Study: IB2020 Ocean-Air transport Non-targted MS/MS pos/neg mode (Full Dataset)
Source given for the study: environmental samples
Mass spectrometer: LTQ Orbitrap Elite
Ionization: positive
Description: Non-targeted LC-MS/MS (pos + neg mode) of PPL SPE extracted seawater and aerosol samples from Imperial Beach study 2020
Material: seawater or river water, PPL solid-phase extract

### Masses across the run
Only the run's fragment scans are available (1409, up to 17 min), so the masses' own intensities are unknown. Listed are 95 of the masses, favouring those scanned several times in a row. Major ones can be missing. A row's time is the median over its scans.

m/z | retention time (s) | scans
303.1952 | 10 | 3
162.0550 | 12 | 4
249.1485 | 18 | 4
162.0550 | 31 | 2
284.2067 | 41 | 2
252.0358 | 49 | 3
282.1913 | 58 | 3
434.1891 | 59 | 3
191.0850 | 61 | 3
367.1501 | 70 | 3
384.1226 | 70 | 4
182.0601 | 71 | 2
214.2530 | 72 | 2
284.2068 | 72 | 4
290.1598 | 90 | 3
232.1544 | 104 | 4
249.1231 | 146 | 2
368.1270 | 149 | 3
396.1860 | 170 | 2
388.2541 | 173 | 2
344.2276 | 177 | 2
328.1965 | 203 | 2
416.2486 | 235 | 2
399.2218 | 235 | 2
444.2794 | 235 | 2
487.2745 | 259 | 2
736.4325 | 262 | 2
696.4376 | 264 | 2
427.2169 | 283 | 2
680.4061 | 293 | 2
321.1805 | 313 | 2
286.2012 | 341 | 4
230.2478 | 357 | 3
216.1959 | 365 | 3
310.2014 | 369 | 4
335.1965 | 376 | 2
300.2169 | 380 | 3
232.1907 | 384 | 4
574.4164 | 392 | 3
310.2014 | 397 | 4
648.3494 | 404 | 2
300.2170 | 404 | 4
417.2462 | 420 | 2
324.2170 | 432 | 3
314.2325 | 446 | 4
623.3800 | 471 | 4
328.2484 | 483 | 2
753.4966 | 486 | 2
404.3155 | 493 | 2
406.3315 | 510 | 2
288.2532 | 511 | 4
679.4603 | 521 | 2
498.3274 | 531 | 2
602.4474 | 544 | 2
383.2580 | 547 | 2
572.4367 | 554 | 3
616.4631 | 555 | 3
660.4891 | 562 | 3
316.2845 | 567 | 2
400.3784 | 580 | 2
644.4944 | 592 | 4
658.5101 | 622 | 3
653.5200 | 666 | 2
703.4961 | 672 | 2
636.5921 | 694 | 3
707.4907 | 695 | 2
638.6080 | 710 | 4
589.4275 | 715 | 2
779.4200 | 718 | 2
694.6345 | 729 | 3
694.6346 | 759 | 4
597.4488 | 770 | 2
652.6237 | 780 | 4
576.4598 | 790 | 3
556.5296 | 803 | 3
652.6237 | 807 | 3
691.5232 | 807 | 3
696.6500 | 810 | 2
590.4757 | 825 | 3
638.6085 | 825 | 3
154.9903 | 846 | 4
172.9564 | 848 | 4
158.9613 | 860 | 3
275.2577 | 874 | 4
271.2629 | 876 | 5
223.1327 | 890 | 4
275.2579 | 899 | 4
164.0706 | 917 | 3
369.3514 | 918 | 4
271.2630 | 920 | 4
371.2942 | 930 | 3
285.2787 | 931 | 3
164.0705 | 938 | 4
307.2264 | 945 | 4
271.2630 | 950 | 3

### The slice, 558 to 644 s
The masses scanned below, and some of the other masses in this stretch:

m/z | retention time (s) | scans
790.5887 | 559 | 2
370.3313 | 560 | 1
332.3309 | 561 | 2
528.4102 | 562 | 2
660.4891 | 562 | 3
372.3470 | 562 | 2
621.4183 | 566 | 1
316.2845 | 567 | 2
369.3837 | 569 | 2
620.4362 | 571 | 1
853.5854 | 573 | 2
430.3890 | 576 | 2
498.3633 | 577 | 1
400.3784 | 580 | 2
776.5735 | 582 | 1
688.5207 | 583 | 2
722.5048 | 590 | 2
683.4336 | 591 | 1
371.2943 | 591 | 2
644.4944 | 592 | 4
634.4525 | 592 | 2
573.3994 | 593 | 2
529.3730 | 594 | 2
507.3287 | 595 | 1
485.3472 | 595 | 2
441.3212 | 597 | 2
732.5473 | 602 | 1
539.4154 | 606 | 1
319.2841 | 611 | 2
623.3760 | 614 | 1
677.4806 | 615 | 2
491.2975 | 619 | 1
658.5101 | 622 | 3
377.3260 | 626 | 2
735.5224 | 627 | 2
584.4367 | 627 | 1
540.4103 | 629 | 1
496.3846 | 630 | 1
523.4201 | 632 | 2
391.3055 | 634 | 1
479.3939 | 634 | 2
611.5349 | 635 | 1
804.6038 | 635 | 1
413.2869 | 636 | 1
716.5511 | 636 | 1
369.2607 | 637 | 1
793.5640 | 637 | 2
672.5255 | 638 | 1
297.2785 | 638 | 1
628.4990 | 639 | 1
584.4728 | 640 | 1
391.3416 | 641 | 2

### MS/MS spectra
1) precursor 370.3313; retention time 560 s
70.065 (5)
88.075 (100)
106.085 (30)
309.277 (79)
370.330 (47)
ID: Probably FA 18:1 amide of diethanolamine, C22H43NO3, as [M+H]+.
Peak assignments: 70.065 C4H8N+; 88.075 C4H10NO+; 106.085 C4H12NO2+; 309.277 C20H37O2+ (C2H7NO lost); 370.330 precursor

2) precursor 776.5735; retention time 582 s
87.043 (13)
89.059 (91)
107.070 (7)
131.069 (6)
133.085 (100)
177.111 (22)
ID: Tentative composition C38H82NO14+. Class: Organooxygen compounds.
Peak assignments: 87.043 C4H7O2+; 89.059 C4H9O2+; 107.070 C4H11O3+; 131.069 C6H11O3+; 133.085 C6H13O3+; 177.111 C8H17O4+
Ranked candidates for C38H78O14 [M+NH4]+: 0.42 CCCCCCCCCCCCOCCOCCOCCOCCOCCOCCOCCOCCOCCOCCOCCOCCOCCO; 0.58 none of these

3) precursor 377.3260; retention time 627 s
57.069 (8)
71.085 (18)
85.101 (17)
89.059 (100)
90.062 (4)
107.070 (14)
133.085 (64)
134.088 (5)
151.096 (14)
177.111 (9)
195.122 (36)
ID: Tentatively 2-[2-[2-(2-tridecoxyethoxy)ethoxy]ethoxy]ethanol, CCCCCCCCCCCCCOCCOCCOCCOCCO or a related isomer (C21H44O5, [M+H]+). Class: Organooxygen compounds.
Peak assignments: 57.069 C4H9+; 71.085 C5H11+; 85.101 C6H13+; 107.070 C4H11O3+; 151.096 C6H15O4+; 195.122 C8H19O5+

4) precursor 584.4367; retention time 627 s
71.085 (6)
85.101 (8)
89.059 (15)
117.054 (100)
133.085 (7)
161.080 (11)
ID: Tentatively CCCCCCCCCCCCOCCOCCOCCOCCOCCOCCOCCOCC(=O)OC or a related isomer (C29H58O10, [M+NH4]+). Class: Carboxylic acids and derivatives.
Peak assignments: 71.085 C5H11+; 85.101 C6H13+; 89.059 C4H9O2+; 117.054 C5H9O3+; 133.085 C6H13O3+; 161.080 C7H13O4+

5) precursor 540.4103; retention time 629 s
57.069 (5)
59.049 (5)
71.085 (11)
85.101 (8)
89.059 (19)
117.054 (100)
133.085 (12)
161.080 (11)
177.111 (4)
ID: Likely CCCCCCCCCCCCOCCOCCOCCOCCOCCOCCOCC(=O)OC or a close isomer (C27H54O9, [M+NH4]+). Class: Carboxylic acids and derivatives.
Peak assignments: 57.069 C4H9+; 59.049 C3H7O+; 71.085 C5H11+; 85.101 C6H13+; 89.059 C4H9O2+; 117.054 C5H9O3+; 133.085 C6H13O3+; 161.080 C7H13O4+; 177.111 C8H17O4+

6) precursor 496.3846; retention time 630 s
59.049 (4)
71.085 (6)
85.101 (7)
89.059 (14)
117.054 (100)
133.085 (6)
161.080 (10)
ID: Likely CCCCCCCCCCCCOCCOCCOCCOCCOCCOCC(=O)OC or a close isomer (C25H50O8, [M+NH4]+). Class: Carboxylic acids and derivatives.
Peak assignments: 59.049 C3H7O+; 71.085 C5H11+; 85.101 C6H13+; 89.059 C4H9O2+; 117.054 C5H9O3+; 133.085 C6H13O3+; 161.080 C7H13O4+

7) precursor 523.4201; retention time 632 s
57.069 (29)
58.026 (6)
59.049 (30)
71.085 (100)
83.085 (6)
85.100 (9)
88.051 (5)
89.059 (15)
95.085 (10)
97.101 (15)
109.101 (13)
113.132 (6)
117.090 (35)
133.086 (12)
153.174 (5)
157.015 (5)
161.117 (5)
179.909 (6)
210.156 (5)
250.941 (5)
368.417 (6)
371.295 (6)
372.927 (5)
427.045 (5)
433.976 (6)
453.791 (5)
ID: Ion C28H59O8+, likely [M+H]+ of C28H58O8; structure open. Class: Organooxygen compounds.
Peak assignments: 57.069 C4H9+; 59.049 C3H7O+; 71.085 C5H11+; 83.085 C6H11+; 85.100 C6H13+; 95.085 C7H11+; 97.101 C7H13+; 109.101 C8H13+; 113.132 C8H17+; 117.090 C6H13O2+; 161.117 C8H17O3+

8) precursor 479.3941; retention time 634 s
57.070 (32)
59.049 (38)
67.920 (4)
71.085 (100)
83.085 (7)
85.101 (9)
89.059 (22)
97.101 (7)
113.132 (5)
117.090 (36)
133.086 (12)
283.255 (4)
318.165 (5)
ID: Ion C26H55O7+, likely [M+H]+ of C26H54O7; structure open. Class: Organooxygen compounds.
Peak assignments: 57.070 C4H9+; 59.049 C3H7O+; 71.085 C5H11+; 83.085 C6H11+; 85.101 C6H13+; 97.101 C7H13+; 113.132 C8H17+; 117.090 C6H13O2+
Ranked candidates for C26H54O7 [M+H]+: 0.10 CCCCCCCCOCC(C)OCC(C)OCC(C)OCC(C)OCC(C)OCC(C)O (in silico); 0.07 CCCCC(CC)COCC(C)OCC(C)OCC(C)OCC(C)OCC(C)OCC(C)O (in silico); 0.05 CCCCCCCCOC(C)COC(C)COC(C)COC(C)COC(C)COC(C)CO; 0.78 none of these

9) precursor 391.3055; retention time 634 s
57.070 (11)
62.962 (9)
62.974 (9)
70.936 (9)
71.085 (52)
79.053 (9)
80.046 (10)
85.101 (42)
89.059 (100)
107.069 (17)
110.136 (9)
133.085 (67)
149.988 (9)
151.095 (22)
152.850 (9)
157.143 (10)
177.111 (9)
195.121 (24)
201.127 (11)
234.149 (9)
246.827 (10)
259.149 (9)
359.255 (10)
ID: Tentative composition C21H43O6+.
Peak assignments: 57.070 C4H9+; 71.085 C5H11+; 79.053 C6H7+; 85.101 C6H13+; 107.069 C4H11O3+; 151.095 C6H15O4+; 195.121 C8H19O5+; 201.127 C14H17O+

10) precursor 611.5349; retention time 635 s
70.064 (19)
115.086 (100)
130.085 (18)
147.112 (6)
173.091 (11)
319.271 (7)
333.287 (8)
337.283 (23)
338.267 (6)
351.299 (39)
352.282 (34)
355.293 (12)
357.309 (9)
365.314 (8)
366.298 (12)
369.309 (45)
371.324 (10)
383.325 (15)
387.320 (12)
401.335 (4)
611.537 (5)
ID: Tentatively 5-amino-2-(7-octadecanoyloxytridecanoylamino)pentanoic acid, CCCCCCCCCCCCCCCCCC(=O)OC(CCCCCC)CCCCCC(=O)NC(CCCN)C(=O)O or a related isomer (C36H70N2O5, [M+H]+). Class: Carboxylic acids and derivatives.
Peak assignments: 70.064 C4H8N+; 115.086 C5H11N2O+; 130.085 C6H12NO2+; 147.112 C6H15N2O2+; 173.091 C7H13N2O3+; 337.283 C20H37N2O2+; 338.267 C20H36NO3+; 351.299 C21H39N2O2+; 352.282 C21H38NO3+; 355.293 C20H39N2O3+; 357.309 C20H41N2O3+; 365.314 C22H41N2O2+; 366.298 C22H40NO3+; 369.309 C21H41N2O3+; 371.324 C21H43N2O3+; 383.325 C22H43N2O3+; 387.320 C21H43N2O4+; 401.335 C22H45N2O4+; 611.537 precursor

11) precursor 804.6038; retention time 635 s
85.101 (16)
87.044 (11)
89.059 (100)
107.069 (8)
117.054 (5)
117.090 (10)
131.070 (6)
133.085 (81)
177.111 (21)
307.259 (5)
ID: Ion C40H86NO14+, likely [M+NH4]+ of C40H82O14; structure open. Class: Organooxygen compounds.
Peak assignments: 85.101 C6H13+; 87.044 C4H7O2+; 89.059 C4H9O2+; 107.069 C4H11O3+; 117.054 C5H9O3+; 117.090 C6H13O2+; 131.070 C6H11O3+; 133.085 C6H13O3+; 177.111 C8H17O4+
Ranked candidates for C40H82O14 [M+NH4]+: 0.49 CCCCCCCCCCCCCCOCCOCCOCCOCCOCCOCCOCCOCCOCCOCCOCCOCCOCCO; 0.51 none of these

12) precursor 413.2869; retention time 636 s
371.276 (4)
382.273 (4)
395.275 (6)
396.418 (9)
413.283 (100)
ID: The ion is C21H42NaO6+. This ion alone may not settle the call.

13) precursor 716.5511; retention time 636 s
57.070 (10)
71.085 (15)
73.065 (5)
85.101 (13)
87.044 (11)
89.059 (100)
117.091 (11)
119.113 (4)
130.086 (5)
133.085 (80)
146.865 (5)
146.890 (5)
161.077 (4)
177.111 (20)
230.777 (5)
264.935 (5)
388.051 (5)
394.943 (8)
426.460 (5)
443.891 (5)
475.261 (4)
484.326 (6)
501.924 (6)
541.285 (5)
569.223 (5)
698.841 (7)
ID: Ion C36H78NO12+, likely [M+NH4]+ of C36H74O12; structure open. Class: Organooxygen compounds.
Peak assignments: 57.070 C4H9+; 71.085 C5H11+; 73.065 C4H9O+; 85.101 C6H13+; 87.044 C4H7O2+; 89.059 C4H9O2+; 117.091 C6H13O2+; 133.085 C6H13O3+; 177.111 C8H17O4+
Ranked candidates for C36H74O12 [M+NH4]+: 0.55 CCCCCCCCCCCCCCOCCOCCOCCOCCOCCOCCOCCOCCOCCOCCOCCO; 0.45 none of these

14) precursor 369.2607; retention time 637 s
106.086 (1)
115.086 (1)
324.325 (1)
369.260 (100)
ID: The ion is C19H38NaO5+. This ion alone may not settle the call.

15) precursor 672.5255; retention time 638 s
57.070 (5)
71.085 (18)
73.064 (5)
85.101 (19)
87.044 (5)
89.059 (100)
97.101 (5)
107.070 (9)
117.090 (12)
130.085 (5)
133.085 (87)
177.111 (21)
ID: Tentatively CCCCCCCCCCCCCCOCCOCCOCCOCCOCCOCCOCCOCCOCCOCCO or a related isomer (C34H70O11, [M+NH4]+). Class: Organooxygen compounds.
Peak assignments: 57.070 C4H9+; 71.085 C5H11+; 73.064 C4H9O+; 85.101 C6H13+; 87.044 C4H7O2+; 89.059 C4H9O2+; 97.101 C7H13+; 107.070 C4H11O3+; 117.090 C6H13O2+; 133.085 C6H13O3+; 177.111 C8H17O4+
Ranked candidates for C34H70O11 [M+NH4]+: 0.44 CCCCCCCCCCCCCCOCCOCCOCCOCCOCCOCCOCCOCCOCCOCCO; 0.56 none of these

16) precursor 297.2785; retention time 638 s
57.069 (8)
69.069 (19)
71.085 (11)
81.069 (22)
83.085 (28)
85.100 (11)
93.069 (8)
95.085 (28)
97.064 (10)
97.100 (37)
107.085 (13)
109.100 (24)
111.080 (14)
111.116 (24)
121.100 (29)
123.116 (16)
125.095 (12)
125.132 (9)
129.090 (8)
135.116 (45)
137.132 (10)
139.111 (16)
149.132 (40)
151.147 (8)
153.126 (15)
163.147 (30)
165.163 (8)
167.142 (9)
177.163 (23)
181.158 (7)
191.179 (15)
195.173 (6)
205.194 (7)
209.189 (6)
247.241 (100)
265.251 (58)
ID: Ion C19H37O2+, likely [M+H]+ of C19H36O2; structure open. Class: Fatty Acyls.
Peak assignments: 57.069 C4H9+; 69.069 C5H9+; 71.085 C5H11+; 81.069 C6H9+; 83.085 C6H11+; 85.100 C6H13+; 93.069 C7H9+; 95.085 C7H11+; 97.064 C6H9O+; 97.100 C7H13+; 107.085 C8H11+; 109.100 C8H13+; 111.080 C7H11O+; 111.116 C8H15+; 121.100 C9H13+; 123.116 C9H15+; 125.095 C8H13O+; 125.132 C9H17+; 129.090 C7H13O2+; 135.116 C10H15+; 137.132 C10H17+; 139.111 C9H15O+; 149.132 C11H17+; 151.147 C11H19+; 153.126 C10H17O+; 163.147 C12H19+; 165.163 C12H21+; 167.142 C11H19O+; 181.158 C12H21O+; 195.173 C13H23O+; 209.189 C14H25O+ (C5H12O lost); 247.241 C18H31+; 265.251 C18H33O+ (CH4O lost)

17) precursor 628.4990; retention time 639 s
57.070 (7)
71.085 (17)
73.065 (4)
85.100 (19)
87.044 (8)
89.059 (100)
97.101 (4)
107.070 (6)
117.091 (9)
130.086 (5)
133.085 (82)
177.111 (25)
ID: The ion is C32H70NO10+. Class: Organooxygen compounds.
Peak assignments: 57.070 C4H9+; 71.085 C5H11+; 73.065 C4H9O+; 85.100 C6H13+; 87.044 C4H7O2+; 89.059 C4H9O2+; 97.101 C7H13+; 107.070 C4H11O3+; 117.091 C6H13O2+; 133.085 C6H13O3+; 177.111 C8H17O4+

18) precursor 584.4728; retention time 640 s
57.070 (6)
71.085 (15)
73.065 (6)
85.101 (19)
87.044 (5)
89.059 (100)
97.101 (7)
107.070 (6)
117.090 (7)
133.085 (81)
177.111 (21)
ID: Ion C30H66NO9+, likely [M+NH4]+ of C30H62O9; structure open. Class: Organooxygen compounds.
Peak assignments: 57.070 C4H9+; 71.085 C5H11+; 73.065 C4H9O+; 85.101 C6H13+; 87.044 C4H7O2+; 89.059 C4H9O2+; 97.101 C7H13+; 107.070 C4H11O3+; 117.090 C6H13O2+; 133.085 C6H13O3+; 177.111 C8H17O4+
Ranked candidates for C30H62O9 [M+NH4]+: 0.53 CCCCCCCCCCCCCCOCCOCCOCCOCCOCCOCCOCCOCCO; 0.47 none of these

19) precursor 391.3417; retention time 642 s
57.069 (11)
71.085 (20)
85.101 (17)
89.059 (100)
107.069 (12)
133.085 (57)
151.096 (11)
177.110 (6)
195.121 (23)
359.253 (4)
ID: Tentatively 2-[2-[2-(2-tetradecoxyethoxy)ethoxy]ethoxy]ethanol, CCCCCCCCCCCCCCOCCOCCOCCOCCO or a related isomer (C22H46O5, [M+H]+). Class: Organooxygen compounds.
Peak assignments: 57.069 C4H9+; 71.085 C5H11+; 85.101 C6H13+; 107.069 C4H11O3+; 151.096 C6H15O4+; 195.121 C8H19O5+

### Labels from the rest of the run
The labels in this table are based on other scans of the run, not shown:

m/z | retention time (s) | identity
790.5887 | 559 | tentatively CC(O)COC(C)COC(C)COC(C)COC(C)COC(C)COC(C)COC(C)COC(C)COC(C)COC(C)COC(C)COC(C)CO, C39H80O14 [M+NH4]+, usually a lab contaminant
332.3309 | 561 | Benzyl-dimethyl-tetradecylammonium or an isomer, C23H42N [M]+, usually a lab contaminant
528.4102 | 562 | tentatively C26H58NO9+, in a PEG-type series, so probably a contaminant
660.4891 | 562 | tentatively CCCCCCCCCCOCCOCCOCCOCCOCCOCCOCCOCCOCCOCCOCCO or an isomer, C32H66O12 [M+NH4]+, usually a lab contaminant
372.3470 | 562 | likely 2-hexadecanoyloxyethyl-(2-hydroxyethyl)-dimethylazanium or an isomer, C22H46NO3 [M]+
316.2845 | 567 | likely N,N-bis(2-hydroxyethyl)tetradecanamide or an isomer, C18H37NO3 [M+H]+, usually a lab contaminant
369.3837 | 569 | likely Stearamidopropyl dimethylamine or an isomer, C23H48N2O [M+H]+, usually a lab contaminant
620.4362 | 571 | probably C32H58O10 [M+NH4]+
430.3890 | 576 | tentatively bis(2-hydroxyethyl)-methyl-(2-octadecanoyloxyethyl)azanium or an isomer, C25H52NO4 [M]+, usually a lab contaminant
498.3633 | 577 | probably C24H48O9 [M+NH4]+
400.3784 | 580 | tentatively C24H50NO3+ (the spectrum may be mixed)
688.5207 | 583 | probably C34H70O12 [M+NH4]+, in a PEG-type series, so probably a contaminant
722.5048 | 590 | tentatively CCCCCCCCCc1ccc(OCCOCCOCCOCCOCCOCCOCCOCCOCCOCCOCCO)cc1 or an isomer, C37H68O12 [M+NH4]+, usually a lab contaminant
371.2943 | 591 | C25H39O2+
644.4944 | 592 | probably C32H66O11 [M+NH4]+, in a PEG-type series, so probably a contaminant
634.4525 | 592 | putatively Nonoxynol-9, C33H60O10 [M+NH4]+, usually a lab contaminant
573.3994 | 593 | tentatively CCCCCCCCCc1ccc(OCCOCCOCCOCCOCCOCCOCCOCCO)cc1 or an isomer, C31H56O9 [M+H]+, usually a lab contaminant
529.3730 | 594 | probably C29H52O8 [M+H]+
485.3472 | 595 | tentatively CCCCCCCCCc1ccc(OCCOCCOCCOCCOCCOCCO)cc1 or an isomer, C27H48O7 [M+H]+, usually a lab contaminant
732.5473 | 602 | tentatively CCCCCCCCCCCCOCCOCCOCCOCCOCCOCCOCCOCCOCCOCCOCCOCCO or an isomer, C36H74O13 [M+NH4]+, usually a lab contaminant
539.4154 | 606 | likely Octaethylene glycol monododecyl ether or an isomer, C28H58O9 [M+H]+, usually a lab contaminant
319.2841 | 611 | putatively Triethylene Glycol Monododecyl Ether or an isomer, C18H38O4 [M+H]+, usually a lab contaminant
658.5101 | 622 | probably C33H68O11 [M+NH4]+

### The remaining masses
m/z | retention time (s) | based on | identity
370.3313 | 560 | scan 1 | likely FA 18:1 amide of diethanolamine, C22H43NO3 [M+H]+, usually a lab contaminant
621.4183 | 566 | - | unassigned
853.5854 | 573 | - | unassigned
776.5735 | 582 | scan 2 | tentatively C38H82NO14+, in a PEG-type series, so probably a contaminant
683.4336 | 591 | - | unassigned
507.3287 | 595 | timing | probably [M+Na]+ of the molecule that gives 485.3472 (tentatively CCCCCCCCCc1ccc(OCCOCCOCCOCCOCCOCCO)cc1 or an isomer), usually a lab contaminant
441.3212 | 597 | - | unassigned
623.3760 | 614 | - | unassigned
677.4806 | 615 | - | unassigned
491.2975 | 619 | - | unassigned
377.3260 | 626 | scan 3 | tentatively 2-[2-[2-(2-tridecoxyethoxy)ethoxy]ethoxy]ethanol or an isomer, C21H44O5 [M+H]+, usually a lab contaminant
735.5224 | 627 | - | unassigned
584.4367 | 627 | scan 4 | tentatively CCCCCCCCCCCCOCCOCCOCCOCCOCCOCCOCCOCC(=O)OC or an isomer, C29H58O10 [M+NH4]+, usually a lab contaminant
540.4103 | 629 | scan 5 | likely CCCCCCCCCCCCOCCOCCOCCOCCOCCOCCOCC(=O)OC or an isomer, C27H54O9 [M+NH4]+, usually a lab contaminant
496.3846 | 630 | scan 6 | likely CCCCCCCCCCCCOCCOCCOCCOCCOCCOCC(=O)OC or an isomer, C25H50O8 [M+NH4]+, usually a lab contaminant
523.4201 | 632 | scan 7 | probably C28H58O8 [M+H]+
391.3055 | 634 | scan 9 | tentatively C21H43O6+
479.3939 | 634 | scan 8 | probably C26H54O7 [M+H]+
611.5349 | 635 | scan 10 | tentatively 5-amino-2-(7-octadecanoyloxytridecanoylamino)pentanoic acid or an isomer, C36H70N2O5 [M+H]+
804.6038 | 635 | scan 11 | probably C40H82O14 [M+NH4]+
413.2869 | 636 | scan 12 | probably C21H42NaO6+
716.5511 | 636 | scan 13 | probably C36H74O12 [M+NH4]+
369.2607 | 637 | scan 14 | probably C19H38NaO5+
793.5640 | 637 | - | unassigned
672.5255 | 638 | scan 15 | tentatively CCCCCCCCCCCCCCOCCOCCOCCOCCOCCOCCOCCOCCOCCOCCO or an isomer, C34H70O11 [M+NH4]+, usually a lab contaminant
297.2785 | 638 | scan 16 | probably C19H36O2 [M+H]+
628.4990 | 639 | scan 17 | C32H70NO10+
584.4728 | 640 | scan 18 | probably C30H62O9 [M+NH4]+
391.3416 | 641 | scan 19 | tentatively 2-[2-[2-(2-tetradecoxyethoxy)ethoxy]ethoxy]ethanol or an isomer, C22H46O5 [M+H]+, usually a lab contaminant

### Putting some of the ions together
- At 595 s, 2 masses probably come from one molecule, tentatively CCCCCCCCCc1ccc(OCCOCCOCCOCCOCCOCCO)cc1 or an isomer (C27H48O7), usually a lab contaminant: 485.3472 [M+H]+ and 507.3287 [M+Na]+.